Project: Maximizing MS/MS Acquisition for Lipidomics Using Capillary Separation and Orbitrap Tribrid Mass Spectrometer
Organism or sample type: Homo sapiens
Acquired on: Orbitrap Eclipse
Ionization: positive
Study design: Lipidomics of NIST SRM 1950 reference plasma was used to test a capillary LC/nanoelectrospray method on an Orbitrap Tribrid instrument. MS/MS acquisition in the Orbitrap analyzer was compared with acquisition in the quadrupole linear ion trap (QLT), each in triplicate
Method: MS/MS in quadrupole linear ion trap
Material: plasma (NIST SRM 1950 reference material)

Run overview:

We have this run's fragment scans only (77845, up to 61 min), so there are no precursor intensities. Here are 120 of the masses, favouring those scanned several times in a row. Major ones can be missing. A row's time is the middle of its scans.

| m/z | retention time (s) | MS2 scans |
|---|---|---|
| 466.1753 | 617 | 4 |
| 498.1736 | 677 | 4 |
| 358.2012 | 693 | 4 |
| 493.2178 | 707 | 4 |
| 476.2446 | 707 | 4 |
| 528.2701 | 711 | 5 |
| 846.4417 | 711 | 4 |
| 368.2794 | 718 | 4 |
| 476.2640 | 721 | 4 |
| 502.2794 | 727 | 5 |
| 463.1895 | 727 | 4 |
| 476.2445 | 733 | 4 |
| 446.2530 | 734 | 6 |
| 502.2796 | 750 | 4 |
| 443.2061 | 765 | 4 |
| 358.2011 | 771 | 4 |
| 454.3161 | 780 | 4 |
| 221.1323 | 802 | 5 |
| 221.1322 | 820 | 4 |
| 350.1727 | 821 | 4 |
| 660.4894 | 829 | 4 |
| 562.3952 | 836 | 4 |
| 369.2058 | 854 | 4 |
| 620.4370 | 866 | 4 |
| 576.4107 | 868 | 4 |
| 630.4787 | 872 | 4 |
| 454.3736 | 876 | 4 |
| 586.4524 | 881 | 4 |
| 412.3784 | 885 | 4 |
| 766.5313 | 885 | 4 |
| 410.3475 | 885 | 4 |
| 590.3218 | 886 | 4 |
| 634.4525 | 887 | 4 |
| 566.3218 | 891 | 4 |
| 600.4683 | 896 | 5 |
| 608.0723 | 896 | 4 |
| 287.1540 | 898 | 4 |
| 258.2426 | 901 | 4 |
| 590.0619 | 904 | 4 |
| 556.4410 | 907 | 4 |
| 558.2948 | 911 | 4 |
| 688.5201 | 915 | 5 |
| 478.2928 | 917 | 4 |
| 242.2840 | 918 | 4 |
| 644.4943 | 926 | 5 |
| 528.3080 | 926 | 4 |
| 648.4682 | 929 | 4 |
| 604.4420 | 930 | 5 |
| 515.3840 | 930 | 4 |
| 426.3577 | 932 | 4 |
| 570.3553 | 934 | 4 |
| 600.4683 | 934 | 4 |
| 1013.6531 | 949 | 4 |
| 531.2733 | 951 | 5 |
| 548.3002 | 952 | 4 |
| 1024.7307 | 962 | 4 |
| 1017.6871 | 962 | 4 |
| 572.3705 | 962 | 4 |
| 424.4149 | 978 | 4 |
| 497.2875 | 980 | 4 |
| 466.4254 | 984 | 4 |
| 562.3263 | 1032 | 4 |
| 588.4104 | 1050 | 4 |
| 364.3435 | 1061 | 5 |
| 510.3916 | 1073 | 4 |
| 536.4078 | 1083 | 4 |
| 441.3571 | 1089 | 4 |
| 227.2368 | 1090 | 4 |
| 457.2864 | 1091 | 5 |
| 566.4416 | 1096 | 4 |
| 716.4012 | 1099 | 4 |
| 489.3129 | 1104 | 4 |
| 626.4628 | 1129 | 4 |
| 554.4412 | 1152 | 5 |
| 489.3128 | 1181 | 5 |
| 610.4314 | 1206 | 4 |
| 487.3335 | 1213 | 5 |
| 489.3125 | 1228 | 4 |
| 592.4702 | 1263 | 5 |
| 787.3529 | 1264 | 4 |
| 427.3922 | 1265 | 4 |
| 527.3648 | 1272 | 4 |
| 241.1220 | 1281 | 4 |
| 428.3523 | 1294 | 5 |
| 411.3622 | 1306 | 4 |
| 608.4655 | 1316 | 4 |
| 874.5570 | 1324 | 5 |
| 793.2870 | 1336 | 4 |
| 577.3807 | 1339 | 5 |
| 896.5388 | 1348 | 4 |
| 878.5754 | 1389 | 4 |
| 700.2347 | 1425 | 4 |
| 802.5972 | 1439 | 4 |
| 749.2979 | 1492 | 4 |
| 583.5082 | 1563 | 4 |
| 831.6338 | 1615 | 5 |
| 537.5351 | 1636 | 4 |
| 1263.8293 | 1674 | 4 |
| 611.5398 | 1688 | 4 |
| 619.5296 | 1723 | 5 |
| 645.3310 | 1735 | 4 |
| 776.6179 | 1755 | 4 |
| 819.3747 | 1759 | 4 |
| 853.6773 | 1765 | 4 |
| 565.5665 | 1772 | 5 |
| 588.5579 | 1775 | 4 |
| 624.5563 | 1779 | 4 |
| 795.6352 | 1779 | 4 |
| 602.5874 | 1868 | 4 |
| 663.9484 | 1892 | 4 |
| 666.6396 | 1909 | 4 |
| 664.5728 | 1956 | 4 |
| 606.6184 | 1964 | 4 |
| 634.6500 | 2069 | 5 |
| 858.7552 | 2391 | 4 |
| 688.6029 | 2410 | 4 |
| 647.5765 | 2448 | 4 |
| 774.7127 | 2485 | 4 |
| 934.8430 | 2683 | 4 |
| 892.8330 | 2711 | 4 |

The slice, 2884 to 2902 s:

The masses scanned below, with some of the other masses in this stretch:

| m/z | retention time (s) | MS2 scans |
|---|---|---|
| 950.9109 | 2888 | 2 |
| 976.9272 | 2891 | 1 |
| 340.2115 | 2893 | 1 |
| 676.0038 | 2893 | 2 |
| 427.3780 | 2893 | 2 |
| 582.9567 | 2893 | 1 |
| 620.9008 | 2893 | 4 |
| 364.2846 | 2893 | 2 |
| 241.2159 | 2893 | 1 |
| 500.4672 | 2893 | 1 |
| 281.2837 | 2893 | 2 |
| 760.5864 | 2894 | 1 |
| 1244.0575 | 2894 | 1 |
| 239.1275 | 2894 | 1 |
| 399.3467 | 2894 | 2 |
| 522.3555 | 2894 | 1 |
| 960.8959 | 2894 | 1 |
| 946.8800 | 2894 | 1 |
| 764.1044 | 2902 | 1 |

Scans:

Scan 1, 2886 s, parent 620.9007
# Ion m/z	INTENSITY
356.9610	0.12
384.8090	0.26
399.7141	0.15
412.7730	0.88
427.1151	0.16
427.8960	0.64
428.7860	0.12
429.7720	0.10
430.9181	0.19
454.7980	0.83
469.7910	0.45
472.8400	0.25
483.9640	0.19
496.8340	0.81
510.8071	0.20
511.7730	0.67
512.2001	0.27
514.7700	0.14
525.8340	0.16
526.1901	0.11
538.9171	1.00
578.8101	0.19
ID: Reads as inorganic or metal-containing ion.

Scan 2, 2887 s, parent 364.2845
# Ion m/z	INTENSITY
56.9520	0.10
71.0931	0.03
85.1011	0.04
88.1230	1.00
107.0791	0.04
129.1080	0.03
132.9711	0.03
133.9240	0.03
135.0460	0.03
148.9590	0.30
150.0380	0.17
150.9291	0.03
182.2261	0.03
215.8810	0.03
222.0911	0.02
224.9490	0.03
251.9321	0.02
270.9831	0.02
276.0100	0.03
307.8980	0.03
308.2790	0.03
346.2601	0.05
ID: Best ion formula, uncertain: C22H38NO3+. Much of the strong signal is not assigned to this ion.

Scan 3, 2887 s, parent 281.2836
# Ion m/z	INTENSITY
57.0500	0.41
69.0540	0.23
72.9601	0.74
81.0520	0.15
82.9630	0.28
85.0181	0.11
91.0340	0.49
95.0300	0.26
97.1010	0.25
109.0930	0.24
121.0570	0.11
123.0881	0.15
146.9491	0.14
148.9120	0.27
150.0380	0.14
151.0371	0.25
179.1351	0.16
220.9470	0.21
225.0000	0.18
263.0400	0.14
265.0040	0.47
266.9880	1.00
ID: No annotation.

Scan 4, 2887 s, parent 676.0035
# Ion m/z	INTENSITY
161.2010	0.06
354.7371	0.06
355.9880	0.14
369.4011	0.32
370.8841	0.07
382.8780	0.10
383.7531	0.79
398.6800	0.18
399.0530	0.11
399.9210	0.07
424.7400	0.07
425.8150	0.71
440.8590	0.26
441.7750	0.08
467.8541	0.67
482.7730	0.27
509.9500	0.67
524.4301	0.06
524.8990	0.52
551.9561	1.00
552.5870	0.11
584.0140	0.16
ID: Reads as inorganic or metal-containing ion.

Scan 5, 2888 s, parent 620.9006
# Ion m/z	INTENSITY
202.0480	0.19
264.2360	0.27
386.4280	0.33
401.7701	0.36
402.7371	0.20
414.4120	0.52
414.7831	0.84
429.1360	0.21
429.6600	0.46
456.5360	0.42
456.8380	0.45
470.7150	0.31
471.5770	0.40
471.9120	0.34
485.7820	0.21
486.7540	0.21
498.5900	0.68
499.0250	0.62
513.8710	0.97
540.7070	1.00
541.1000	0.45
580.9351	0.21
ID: Reads as inorganic or metal-containing ion.

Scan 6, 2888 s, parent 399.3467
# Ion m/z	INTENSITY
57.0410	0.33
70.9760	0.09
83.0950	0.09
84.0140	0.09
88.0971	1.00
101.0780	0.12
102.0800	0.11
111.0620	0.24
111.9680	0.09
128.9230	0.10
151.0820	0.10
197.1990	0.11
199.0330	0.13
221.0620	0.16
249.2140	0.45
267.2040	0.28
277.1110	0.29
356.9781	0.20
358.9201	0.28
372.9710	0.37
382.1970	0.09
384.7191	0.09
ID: Best ion formula, uncertain: C24H47O4+. Much of the strong signal is not assigned to this ion.

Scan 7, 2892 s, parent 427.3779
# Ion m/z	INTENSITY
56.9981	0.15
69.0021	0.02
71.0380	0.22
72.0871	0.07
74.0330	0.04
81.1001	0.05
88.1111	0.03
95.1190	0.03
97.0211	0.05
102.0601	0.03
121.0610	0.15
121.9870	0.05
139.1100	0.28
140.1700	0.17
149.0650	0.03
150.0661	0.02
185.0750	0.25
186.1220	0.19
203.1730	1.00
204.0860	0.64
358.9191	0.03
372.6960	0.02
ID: Ion formula C26H51O4+; adduct and structure open. This scan alone may not settle the call. Much of the strong signal is not assigned to this ion.

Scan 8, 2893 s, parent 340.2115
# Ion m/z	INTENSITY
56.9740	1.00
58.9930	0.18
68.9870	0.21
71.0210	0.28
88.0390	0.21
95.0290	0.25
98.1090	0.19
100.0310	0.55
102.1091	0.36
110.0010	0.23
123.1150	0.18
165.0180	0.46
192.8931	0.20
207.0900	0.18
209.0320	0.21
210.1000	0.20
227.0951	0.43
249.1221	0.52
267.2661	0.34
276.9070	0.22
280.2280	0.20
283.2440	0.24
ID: Best ion formula, uncertain: C18H30NO5+. This scan alone may not settle the call.

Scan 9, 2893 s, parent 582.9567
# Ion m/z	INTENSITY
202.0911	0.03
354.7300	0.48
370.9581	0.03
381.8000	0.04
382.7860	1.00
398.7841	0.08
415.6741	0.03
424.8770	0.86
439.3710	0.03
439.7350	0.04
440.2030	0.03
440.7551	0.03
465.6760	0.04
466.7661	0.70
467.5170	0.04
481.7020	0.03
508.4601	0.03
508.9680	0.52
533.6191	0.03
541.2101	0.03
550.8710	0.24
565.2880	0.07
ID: Reads as inorganic or metal-containing ion.

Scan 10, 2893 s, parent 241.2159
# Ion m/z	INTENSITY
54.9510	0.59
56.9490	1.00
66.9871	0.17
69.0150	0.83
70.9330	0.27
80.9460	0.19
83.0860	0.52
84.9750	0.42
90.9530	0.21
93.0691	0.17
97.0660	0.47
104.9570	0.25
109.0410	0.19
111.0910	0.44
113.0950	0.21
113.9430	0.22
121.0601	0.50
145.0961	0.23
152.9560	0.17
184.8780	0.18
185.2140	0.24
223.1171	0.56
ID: Not annotated.

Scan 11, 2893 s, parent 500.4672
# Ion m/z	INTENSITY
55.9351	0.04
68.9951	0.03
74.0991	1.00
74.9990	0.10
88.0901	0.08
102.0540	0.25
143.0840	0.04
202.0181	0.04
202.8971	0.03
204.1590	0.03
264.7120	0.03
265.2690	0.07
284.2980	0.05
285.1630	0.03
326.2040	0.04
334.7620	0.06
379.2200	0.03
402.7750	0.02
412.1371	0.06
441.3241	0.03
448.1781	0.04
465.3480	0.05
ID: Best ion formula, uncertain: C30H62NO4+. Much of the strong signal is not assigned to this ion.

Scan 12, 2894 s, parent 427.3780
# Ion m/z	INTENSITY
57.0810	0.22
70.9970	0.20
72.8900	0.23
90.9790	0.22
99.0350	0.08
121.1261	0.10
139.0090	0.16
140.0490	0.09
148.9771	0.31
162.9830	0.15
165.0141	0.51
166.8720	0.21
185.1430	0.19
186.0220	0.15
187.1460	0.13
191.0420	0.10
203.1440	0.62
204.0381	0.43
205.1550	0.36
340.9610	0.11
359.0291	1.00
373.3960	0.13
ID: Ion formula C26H51O4+; adduct and structure open. This scan alone may not settle the call. Much of the strong signal is not assigned to this ion.

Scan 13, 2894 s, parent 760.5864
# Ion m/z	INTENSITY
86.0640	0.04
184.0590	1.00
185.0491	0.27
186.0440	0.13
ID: A weak lead: PC 34:1, C42H82NO8P, [M+H]+. This scan alone may not settle the call.
Peak formulas, by exact mass:
- 186.0440 = C8H11O3P+•
- 184.0590 = C8H10NO4+

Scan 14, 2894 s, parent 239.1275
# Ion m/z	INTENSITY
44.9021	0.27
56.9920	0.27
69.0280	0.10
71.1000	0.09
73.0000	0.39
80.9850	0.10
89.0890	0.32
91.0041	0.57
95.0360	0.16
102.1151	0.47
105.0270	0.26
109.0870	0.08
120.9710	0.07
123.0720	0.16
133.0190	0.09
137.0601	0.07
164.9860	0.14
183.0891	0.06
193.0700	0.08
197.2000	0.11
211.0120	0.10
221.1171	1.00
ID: Best ion formula, uncertain: C13H19O4+.

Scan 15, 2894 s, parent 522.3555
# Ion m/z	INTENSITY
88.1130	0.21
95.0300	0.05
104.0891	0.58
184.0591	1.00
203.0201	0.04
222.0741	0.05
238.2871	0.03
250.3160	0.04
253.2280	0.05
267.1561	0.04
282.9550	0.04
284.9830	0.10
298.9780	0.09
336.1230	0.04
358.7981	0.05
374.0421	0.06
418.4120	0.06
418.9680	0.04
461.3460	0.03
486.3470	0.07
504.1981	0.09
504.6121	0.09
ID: Best ion formula, uncertain: C26H53NO7P+. This scan alone may not settle the call.
Peak formulas, by exact mass:
- 184.0591 = C8H10NO4+

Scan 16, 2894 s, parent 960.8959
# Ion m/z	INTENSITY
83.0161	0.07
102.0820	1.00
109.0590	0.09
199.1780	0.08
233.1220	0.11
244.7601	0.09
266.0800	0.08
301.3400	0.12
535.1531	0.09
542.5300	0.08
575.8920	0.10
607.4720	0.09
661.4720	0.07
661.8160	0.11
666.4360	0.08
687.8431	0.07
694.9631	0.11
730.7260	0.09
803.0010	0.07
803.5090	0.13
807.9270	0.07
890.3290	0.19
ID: Best ion formula, uncertain: C61H118NO6+. Much of the strong signal is not assigned to this ion.

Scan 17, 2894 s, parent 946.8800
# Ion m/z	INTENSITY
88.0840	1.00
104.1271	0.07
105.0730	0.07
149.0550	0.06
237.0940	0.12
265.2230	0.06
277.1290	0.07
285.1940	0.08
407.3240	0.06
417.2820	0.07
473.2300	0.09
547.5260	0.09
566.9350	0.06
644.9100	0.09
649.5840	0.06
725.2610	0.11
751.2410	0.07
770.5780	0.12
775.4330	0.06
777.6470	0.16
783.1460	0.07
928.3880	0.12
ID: Best ion formula, uncertain: C60H116NO6+. Much of the strong signal is not assigned to this ion.

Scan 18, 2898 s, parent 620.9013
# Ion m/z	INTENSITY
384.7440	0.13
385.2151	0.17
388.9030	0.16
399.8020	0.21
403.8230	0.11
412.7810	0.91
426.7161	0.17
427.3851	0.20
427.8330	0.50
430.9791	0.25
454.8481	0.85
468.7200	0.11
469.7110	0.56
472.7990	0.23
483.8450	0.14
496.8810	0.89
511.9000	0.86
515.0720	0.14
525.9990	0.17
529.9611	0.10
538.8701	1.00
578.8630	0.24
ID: Reads as inorganic or metal-containing ion.

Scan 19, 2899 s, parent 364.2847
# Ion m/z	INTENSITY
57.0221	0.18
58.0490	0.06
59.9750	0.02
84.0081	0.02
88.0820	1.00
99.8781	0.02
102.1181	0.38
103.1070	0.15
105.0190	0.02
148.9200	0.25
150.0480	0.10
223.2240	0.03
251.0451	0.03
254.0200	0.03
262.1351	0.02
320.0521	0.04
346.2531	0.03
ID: Best ion formula, uncertain: C22H38NO3+. Much of the strong signal is not assigned to this ion.

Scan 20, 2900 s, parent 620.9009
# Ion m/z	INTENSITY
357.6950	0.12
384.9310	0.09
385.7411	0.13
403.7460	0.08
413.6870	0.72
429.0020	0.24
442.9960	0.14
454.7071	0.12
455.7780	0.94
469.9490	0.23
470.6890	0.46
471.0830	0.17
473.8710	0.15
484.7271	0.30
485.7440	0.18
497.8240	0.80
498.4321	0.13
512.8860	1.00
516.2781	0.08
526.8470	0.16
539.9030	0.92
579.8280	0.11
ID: Reads as inorganic or metal-containing ion.

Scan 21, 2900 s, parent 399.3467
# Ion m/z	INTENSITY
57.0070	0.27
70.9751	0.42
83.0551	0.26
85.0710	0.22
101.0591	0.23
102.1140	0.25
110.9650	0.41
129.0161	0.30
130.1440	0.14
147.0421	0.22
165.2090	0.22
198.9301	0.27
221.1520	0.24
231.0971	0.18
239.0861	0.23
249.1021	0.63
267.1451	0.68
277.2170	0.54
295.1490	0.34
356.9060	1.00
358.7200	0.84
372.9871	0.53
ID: Best ion formula, uncertain: C24H47O4+. Much of the strong signal is not assigned to this ion.

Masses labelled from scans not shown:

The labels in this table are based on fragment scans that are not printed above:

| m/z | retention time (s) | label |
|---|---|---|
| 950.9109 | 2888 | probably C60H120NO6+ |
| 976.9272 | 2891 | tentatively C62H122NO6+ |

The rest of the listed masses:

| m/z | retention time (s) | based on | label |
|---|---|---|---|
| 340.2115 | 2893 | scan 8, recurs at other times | tentatively C18H30NO5+ (perhaps background, or a peak's tail) |
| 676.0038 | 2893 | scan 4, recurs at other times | probably an inorganic or metal-containing ion (perhaps background, or a peak's tail) |
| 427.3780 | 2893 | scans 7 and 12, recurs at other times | probably C26H51O4+ (the spectrum may be mixed) (perhaps background, or a peak's tail) |
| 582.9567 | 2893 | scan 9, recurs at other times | probably an inorganic or metal-containing ion (perhaps background, or a peak's tail) |
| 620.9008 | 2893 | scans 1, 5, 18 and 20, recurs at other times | probably an inorganic or metal-containing ion (perhaps background, or a peak's tail) |
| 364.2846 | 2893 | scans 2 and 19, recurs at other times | tentatively C22H38NO3+ (the spectrum may be mixed) (perhaps background, or a peak's tail) |
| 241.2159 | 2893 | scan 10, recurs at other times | not assigned (perhaps background, or a peak's tail) |
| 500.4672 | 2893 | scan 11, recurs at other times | tentatively C30H62NO4+ (the spectrum may be mixed) (perhaps background, or a peak's tail) |
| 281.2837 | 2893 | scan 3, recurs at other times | not assigned (perhaps background, or a peak's tail) |
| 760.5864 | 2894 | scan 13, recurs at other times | tentatively PC 34:1, C42H82NO8P [M+H]+ (perhaps background, or a peak's tail) |
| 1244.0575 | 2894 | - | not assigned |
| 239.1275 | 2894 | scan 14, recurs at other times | tentatively C13H19O4+ (perhaps background, or a peak's tail) |
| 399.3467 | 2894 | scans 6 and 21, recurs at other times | tentatively C24H47O4+ (the spectrum may be mixed) (perhaps background, or a peak's tail) |
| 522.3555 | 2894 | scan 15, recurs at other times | tentatively C26H53NO7P+ (perhaps background, or a peak's tail) |
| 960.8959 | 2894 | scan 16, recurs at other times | tentatively C61H118NO6+ (the spectrum may be mixed) (perhaps background, or a peak's tail) |
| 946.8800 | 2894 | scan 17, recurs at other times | tentatively C60H116NO6+ (the spectrum may be mixed) (perhaps background, or a peak's tail) |
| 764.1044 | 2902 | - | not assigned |